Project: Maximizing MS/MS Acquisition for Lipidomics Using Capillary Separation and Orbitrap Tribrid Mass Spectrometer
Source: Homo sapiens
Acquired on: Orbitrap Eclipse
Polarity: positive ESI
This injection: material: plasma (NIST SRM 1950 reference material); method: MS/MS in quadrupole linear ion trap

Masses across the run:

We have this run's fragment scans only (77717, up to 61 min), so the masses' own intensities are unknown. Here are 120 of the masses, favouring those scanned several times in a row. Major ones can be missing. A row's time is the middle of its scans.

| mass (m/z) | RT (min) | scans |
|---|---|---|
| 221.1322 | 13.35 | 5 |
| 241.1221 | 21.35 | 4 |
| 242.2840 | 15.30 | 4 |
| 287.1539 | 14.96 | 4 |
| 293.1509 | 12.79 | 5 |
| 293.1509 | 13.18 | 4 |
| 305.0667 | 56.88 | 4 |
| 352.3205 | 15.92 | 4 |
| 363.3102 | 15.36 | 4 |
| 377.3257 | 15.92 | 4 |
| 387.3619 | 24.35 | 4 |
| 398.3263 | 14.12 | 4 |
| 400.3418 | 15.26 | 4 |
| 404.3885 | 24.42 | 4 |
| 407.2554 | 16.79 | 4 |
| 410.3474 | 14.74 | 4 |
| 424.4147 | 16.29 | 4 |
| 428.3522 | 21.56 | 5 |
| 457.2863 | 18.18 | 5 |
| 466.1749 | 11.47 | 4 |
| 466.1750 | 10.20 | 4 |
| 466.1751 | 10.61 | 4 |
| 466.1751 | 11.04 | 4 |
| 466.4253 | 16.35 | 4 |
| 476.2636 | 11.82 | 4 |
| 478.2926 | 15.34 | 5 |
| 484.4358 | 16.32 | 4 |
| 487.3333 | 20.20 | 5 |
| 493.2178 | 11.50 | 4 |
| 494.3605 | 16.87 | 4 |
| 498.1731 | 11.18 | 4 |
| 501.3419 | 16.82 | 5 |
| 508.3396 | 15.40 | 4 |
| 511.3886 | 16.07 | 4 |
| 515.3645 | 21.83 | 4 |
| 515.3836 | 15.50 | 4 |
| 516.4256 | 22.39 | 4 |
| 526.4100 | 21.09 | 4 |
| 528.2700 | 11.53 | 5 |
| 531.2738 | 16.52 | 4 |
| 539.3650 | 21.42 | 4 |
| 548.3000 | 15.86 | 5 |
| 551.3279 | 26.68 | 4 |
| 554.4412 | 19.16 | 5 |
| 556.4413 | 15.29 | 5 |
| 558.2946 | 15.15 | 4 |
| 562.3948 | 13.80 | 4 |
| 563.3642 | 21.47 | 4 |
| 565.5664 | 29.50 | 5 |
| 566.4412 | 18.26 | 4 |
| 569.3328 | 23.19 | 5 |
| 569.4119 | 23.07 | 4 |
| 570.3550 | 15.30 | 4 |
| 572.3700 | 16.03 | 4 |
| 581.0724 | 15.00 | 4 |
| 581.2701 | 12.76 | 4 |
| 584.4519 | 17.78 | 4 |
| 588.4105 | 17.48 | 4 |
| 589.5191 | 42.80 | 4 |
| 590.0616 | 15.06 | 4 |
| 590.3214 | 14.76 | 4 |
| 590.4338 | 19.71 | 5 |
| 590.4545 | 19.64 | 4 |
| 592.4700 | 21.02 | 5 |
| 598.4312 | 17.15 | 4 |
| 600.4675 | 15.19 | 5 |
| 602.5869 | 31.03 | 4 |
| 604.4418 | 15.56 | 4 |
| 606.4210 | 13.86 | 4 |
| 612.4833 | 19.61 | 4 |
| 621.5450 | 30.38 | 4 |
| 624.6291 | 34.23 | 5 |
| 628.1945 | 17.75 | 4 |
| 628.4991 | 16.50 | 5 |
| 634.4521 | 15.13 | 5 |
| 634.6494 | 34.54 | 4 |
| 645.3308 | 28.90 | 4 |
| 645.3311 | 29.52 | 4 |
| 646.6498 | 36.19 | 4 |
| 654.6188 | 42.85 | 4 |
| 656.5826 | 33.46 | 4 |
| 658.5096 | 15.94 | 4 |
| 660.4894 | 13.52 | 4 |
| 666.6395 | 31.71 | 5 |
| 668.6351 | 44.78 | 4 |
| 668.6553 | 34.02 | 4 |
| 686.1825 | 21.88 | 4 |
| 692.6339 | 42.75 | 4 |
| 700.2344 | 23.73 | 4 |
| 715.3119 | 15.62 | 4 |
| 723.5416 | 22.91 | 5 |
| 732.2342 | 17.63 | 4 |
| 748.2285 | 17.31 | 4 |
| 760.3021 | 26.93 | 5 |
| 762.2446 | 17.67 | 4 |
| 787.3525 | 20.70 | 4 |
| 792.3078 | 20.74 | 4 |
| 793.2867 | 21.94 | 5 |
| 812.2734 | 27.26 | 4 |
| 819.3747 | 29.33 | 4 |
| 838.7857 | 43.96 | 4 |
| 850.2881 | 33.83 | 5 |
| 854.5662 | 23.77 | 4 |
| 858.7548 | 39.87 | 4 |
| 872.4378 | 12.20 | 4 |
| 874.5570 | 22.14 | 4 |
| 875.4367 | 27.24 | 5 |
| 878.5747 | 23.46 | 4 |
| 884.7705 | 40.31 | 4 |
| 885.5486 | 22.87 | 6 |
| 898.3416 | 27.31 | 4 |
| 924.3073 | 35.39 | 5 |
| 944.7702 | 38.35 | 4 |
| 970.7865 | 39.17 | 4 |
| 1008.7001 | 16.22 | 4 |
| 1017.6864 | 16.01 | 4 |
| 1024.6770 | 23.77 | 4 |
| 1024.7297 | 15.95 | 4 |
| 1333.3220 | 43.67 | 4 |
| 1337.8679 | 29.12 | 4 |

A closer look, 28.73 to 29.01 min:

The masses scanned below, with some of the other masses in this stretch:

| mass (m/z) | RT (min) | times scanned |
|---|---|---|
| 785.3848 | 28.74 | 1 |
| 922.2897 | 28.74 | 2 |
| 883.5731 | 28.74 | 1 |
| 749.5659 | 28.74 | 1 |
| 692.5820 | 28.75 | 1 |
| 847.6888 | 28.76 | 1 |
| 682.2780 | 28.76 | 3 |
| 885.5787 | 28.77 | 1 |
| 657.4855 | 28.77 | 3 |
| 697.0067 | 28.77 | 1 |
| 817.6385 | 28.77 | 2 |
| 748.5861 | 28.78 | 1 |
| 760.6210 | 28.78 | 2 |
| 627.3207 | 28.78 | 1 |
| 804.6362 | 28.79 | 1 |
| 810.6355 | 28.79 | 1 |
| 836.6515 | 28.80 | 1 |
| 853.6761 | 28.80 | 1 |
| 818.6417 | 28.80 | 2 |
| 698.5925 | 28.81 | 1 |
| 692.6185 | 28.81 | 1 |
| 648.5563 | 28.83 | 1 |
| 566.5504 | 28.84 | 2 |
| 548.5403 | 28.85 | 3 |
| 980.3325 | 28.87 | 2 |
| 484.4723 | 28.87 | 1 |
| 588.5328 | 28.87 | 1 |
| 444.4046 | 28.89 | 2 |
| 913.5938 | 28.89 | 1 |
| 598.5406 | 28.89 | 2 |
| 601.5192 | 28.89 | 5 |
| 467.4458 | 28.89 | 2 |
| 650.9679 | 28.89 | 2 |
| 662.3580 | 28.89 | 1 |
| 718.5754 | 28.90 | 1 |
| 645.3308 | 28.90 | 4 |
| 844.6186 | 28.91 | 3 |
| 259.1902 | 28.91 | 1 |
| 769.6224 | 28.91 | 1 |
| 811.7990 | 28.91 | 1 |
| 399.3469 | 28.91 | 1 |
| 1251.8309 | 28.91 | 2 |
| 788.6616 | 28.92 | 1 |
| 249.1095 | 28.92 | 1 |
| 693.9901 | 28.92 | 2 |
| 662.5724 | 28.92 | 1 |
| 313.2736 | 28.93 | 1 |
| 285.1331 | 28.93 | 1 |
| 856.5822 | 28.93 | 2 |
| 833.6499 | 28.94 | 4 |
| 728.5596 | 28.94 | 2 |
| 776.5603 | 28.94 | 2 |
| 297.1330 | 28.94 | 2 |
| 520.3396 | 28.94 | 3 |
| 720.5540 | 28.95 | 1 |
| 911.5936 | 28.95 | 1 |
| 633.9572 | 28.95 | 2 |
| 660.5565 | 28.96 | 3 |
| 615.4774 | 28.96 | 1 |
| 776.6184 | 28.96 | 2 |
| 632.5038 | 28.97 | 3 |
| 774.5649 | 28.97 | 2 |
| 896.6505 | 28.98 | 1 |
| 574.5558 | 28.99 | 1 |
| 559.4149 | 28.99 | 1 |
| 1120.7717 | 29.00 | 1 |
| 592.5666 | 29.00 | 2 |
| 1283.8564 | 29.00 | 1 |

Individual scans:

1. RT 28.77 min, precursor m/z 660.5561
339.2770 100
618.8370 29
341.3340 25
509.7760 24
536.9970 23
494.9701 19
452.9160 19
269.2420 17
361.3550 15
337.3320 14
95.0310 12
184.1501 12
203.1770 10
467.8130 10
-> Ion formula probably C41H74NO5+. Much of the strong signal is not assigned to this ion.

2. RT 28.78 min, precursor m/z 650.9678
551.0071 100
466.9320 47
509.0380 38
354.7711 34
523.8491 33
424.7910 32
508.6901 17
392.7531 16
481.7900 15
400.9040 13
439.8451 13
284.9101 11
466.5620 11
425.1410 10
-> Reads as inorganic or metal-containing ion.

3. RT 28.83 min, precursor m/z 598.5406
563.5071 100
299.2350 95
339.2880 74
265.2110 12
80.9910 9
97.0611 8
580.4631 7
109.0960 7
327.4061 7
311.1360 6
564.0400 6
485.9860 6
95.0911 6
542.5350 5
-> Ion formula probably C36H72NO5+.
Peak assignments: 299.2350: C21H31O+ | 339.2880: C21H39O3+

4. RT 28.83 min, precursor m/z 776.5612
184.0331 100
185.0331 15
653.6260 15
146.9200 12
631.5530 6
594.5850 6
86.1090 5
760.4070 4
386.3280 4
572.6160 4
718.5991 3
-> Ion formula probably C45H79NO7P+. This scan alone may not settle the call. Much of the strong signal is not assigned to this ion.

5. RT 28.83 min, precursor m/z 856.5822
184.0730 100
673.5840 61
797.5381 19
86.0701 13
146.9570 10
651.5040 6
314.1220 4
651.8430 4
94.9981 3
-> The ion is C48H84NNaO8P+. This ion alone may not settle the call.

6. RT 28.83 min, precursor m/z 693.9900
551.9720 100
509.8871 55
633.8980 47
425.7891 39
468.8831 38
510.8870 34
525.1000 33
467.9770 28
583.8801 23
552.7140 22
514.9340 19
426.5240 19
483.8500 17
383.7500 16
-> Reads as inorganic or metal-containing ion.

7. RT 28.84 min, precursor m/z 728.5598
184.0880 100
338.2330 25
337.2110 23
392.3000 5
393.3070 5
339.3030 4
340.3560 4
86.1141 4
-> Ion formula probably C41H79NO7P+. This scan alone may not settle the call.
Peak assignments: 339.3030: C25H39+ | 340.3560: C22H46NO+

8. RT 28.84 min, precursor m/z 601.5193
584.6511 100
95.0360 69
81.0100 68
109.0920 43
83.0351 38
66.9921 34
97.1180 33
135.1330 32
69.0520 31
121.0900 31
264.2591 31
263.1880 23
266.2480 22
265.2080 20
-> The ion is C39H69O4+. This scan alone may not settle the call. Much of the strong signal is not assigned to this ion.

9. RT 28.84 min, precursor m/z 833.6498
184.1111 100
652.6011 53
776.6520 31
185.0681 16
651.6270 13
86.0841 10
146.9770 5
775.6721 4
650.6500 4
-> C47H91N2NaO6P+; most likely C47H91N2O6P as [M+Na]+. No structure assigned. Class: Sphingolipids. This scan alone may not settle the call.
Peak assignments: 184.1111: C13H14N+ | 652.6011: C44H78NO2+

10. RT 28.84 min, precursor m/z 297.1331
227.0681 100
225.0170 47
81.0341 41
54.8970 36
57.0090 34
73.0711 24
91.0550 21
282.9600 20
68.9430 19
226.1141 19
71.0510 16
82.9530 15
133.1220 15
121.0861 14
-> No formula scored well. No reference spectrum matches.

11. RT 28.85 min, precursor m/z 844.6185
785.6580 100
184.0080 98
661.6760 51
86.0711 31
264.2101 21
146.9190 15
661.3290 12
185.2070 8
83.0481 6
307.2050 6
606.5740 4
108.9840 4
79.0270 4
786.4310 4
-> Ion formula probably C48H88NNaO7P+. This scan alone may not settle the call.

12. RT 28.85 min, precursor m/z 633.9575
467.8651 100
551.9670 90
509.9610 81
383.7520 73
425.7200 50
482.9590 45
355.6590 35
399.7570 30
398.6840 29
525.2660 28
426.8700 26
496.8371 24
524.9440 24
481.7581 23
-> Reads as inorganic or metal-containing ion.

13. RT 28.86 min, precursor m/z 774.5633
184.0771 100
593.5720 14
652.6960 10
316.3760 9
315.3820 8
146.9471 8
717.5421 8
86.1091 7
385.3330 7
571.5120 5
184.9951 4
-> Ion formula probably C42H81NO9P+.

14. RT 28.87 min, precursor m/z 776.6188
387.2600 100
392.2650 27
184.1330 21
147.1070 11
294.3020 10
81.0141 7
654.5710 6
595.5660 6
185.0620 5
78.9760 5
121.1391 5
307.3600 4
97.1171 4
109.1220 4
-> Ion formula probably C43H87NO8P+. This scan alone may not settle the call.

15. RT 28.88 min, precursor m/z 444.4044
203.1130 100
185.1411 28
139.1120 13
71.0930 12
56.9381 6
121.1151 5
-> Ion formula probably C26H54NO4+. This scan alone may not settle the call. Much of the strong signal is not assigned to this ion.

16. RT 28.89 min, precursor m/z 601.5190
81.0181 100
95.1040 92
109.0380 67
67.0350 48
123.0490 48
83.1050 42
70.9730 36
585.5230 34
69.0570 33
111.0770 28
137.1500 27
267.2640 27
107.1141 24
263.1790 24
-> The ion is C39H69O4+. This scan alone may not settle the call. Much of the strong signal is not assigned to this ion.

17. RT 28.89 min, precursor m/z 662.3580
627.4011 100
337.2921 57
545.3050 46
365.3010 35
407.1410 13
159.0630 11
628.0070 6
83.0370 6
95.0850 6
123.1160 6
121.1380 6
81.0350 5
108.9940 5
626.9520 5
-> No formula scored well. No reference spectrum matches.

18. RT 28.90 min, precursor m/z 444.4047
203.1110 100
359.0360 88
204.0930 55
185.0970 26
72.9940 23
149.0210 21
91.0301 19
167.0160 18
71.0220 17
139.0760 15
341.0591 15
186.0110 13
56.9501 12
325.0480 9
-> Ion formula probably C26H54NO4+. This scan alone may not settle the call. Much of the strong signal is not assigned to this ion.

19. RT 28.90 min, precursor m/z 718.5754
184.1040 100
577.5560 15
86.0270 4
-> Ion formula probably C40H81NO7P+. Much of the strong signal is not assigned to this ion.

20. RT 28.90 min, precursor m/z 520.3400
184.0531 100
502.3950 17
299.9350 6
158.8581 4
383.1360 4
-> Ion formula probably C26H51NO7P+. This scan alone may not settle the call.

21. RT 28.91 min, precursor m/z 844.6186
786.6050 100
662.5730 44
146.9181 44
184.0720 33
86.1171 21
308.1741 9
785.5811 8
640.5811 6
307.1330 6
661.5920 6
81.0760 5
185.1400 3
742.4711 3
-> Ion formula probably C48H88NNaO7P+. This scan alone may not settle the call. Much of the strong signal is not assigned to this ion.

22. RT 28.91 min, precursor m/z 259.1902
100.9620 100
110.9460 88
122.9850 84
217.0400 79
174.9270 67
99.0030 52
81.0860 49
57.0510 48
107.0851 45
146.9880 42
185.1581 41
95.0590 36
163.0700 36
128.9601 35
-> No formula scored well. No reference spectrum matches.

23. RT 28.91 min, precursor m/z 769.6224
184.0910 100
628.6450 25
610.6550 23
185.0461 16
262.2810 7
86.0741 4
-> Ion formula probably C44H86N2O6P+. This scan alone may not settle the call. Much of the strong signal is not assigned to this ion.

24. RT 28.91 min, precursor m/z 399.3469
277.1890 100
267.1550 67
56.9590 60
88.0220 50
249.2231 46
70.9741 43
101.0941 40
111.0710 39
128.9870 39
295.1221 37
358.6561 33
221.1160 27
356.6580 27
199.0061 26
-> Ion formula probably C24H47O4+. Much of the strong signal is not assigned to this ion.

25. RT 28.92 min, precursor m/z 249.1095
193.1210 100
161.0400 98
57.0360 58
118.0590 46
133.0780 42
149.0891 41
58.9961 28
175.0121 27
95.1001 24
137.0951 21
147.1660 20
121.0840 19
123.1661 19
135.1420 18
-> The ion is C12H18NaO4+. This ion alone may not settle the call. Much of the strong signal is not assigned to this ion.

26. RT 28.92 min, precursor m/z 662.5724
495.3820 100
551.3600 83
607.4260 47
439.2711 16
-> Ion formula probably C41H76NO5+. This scan alone may not settle the call. Much of the strong signal is not assigned to this ion.

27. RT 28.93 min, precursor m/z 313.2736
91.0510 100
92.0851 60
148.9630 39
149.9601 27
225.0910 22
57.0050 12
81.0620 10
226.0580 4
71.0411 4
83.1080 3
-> Ion formula probably C19H37O3+. This scan alone may not settle the call. Much of the strong signal is not assigned to this ion.

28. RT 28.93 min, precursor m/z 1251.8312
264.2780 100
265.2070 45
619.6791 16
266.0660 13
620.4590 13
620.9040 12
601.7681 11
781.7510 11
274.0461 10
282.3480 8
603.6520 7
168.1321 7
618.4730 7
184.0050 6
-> Ion formula probably C64H119N2O21+. This scan alone may not settle the call. Much of the strong signal is not assigned to this ion.

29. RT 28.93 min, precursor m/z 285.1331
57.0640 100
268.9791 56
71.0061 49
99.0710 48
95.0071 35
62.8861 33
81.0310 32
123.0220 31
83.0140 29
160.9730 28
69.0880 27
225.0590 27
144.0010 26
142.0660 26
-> No formula scored well. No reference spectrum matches.

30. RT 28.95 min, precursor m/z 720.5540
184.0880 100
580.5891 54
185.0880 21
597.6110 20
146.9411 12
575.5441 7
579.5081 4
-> Ion formula probably C39H79NO8P+. This scan alone may not settle the call.

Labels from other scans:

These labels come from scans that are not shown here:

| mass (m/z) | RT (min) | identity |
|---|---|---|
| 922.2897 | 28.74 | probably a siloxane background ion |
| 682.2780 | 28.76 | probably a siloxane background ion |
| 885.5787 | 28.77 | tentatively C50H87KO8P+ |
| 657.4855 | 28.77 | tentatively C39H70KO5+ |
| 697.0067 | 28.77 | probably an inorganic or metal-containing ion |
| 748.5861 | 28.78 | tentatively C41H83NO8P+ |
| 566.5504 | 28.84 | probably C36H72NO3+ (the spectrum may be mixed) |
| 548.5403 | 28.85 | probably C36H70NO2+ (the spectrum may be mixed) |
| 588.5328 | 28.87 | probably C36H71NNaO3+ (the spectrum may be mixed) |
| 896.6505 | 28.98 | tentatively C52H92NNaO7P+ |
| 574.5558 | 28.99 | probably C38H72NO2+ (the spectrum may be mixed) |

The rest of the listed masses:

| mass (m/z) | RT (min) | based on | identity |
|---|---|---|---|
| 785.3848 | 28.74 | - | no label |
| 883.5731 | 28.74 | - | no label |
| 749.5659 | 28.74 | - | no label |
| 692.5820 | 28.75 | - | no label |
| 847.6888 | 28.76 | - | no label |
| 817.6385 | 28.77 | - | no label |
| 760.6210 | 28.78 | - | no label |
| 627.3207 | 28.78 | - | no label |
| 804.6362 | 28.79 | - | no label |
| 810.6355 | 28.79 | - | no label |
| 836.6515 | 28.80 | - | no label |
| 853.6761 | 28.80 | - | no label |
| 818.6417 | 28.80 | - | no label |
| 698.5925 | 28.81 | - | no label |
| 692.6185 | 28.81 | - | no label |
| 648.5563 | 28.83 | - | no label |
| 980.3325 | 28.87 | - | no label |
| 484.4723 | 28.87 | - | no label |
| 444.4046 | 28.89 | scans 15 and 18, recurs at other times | tentatively C26H54NO4+ (the spectrum may be mixed) (perhaps background, or a peak's tail) |
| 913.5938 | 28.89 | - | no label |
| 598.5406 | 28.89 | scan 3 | tentatively C36H72NO5+ |
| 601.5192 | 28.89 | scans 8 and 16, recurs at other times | probably C39H69O4+ (the spectrum may be mixed) (perhaps background, or a peak's tail) |
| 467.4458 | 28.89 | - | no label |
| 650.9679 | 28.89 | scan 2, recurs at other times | probably an inorganic or metal-containing ion (perhaps background, or a peak's tail) |
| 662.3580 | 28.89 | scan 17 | no label |
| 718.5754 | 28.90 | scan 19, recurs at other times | tentatively C40H81NO7P+ (the spectrum may be mixed) (perhaps background, or a peak's tail) |
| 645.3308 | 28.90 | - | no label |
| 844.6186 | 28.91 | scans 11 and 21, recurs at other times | tentatively C48H88NNaO7P+ (perhaps background, or a peak's tail) |
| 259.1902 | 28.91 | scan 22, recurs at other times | no label (perhaps background, or a peak's tail) |
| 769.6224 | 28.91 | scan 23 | tentatively C44H86N2O6P+ (the spectrum may be mixed) |
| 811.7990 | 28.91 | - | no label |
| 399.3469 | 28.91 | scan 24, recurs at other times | tentatively C24H47O4+ (the spectrum may be mixed) (perhaps background, or a peak's tail) |
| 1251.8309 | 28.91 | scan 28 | tentatively C64H119N2O21+ (the spectrum may be mixed) |
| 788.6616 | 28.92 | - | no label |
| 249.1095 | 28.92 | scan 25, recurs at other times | probably C12H18NaO4+ (the spectrum may be mixed) (perhaps background, or a peak's tail) |
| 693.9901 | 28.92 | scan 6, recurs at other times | probably an inorganic or metal-containing ion (perhaps background, or a peak's tail) |
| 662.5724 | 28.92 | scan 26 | tentatively C41H76NO5+ (the spectrum may be mixed) |
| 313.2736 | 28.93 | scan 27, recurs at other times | tentatively C19H37O3+ (the spectrum may be mixed) (perhaps background, or a peak's tail) |
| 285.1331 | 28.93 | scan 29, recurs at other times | no label (perhaps background, or a peak's tail) |
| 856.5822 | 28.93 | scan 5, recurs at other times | probably C48H84NNaO8P+ (perhaps background, or a peak's tail) |
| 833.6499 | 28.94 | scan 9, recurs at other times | probably C47H91N2O6P [M+Na]+ (perhaps background, or a peak's tail) |
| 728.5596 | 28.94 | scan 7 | tentatively C41H79NO7P+ |
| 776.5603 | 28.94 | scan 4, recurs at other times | tentatively C45H79NO7P+ (the spectrum may be mixed) (perhaps background, or a peak's tail) |
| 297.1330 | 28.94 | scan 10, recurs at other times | no label (perhaps background, or a peak's tail) |
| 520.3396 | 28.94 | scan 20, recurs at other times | tentatively C26H51NO7P+ (perhaps background, or a peak's tail) |
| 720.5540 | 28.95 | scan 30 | tentatively C39H79NO8P+ |
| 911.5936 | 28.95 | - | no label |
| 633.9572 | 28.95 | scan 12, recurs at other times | probably an inorganic or metal-containing ion (perhaps background, or a peak's tail) |
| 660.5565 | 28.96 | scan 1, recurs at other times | tentatively C41H74NO5+ (the spectrum may be mixed) (perhaps background, or a peak's tail) |
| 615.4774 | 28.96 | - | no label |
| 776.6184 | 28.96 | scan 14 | tentatively C43H87NO8P+ |
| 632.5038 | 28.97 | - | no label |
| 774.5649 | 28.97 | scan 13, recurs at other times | tentatively C42H81NO9P+ (perhaps background, or a peak's tail) |
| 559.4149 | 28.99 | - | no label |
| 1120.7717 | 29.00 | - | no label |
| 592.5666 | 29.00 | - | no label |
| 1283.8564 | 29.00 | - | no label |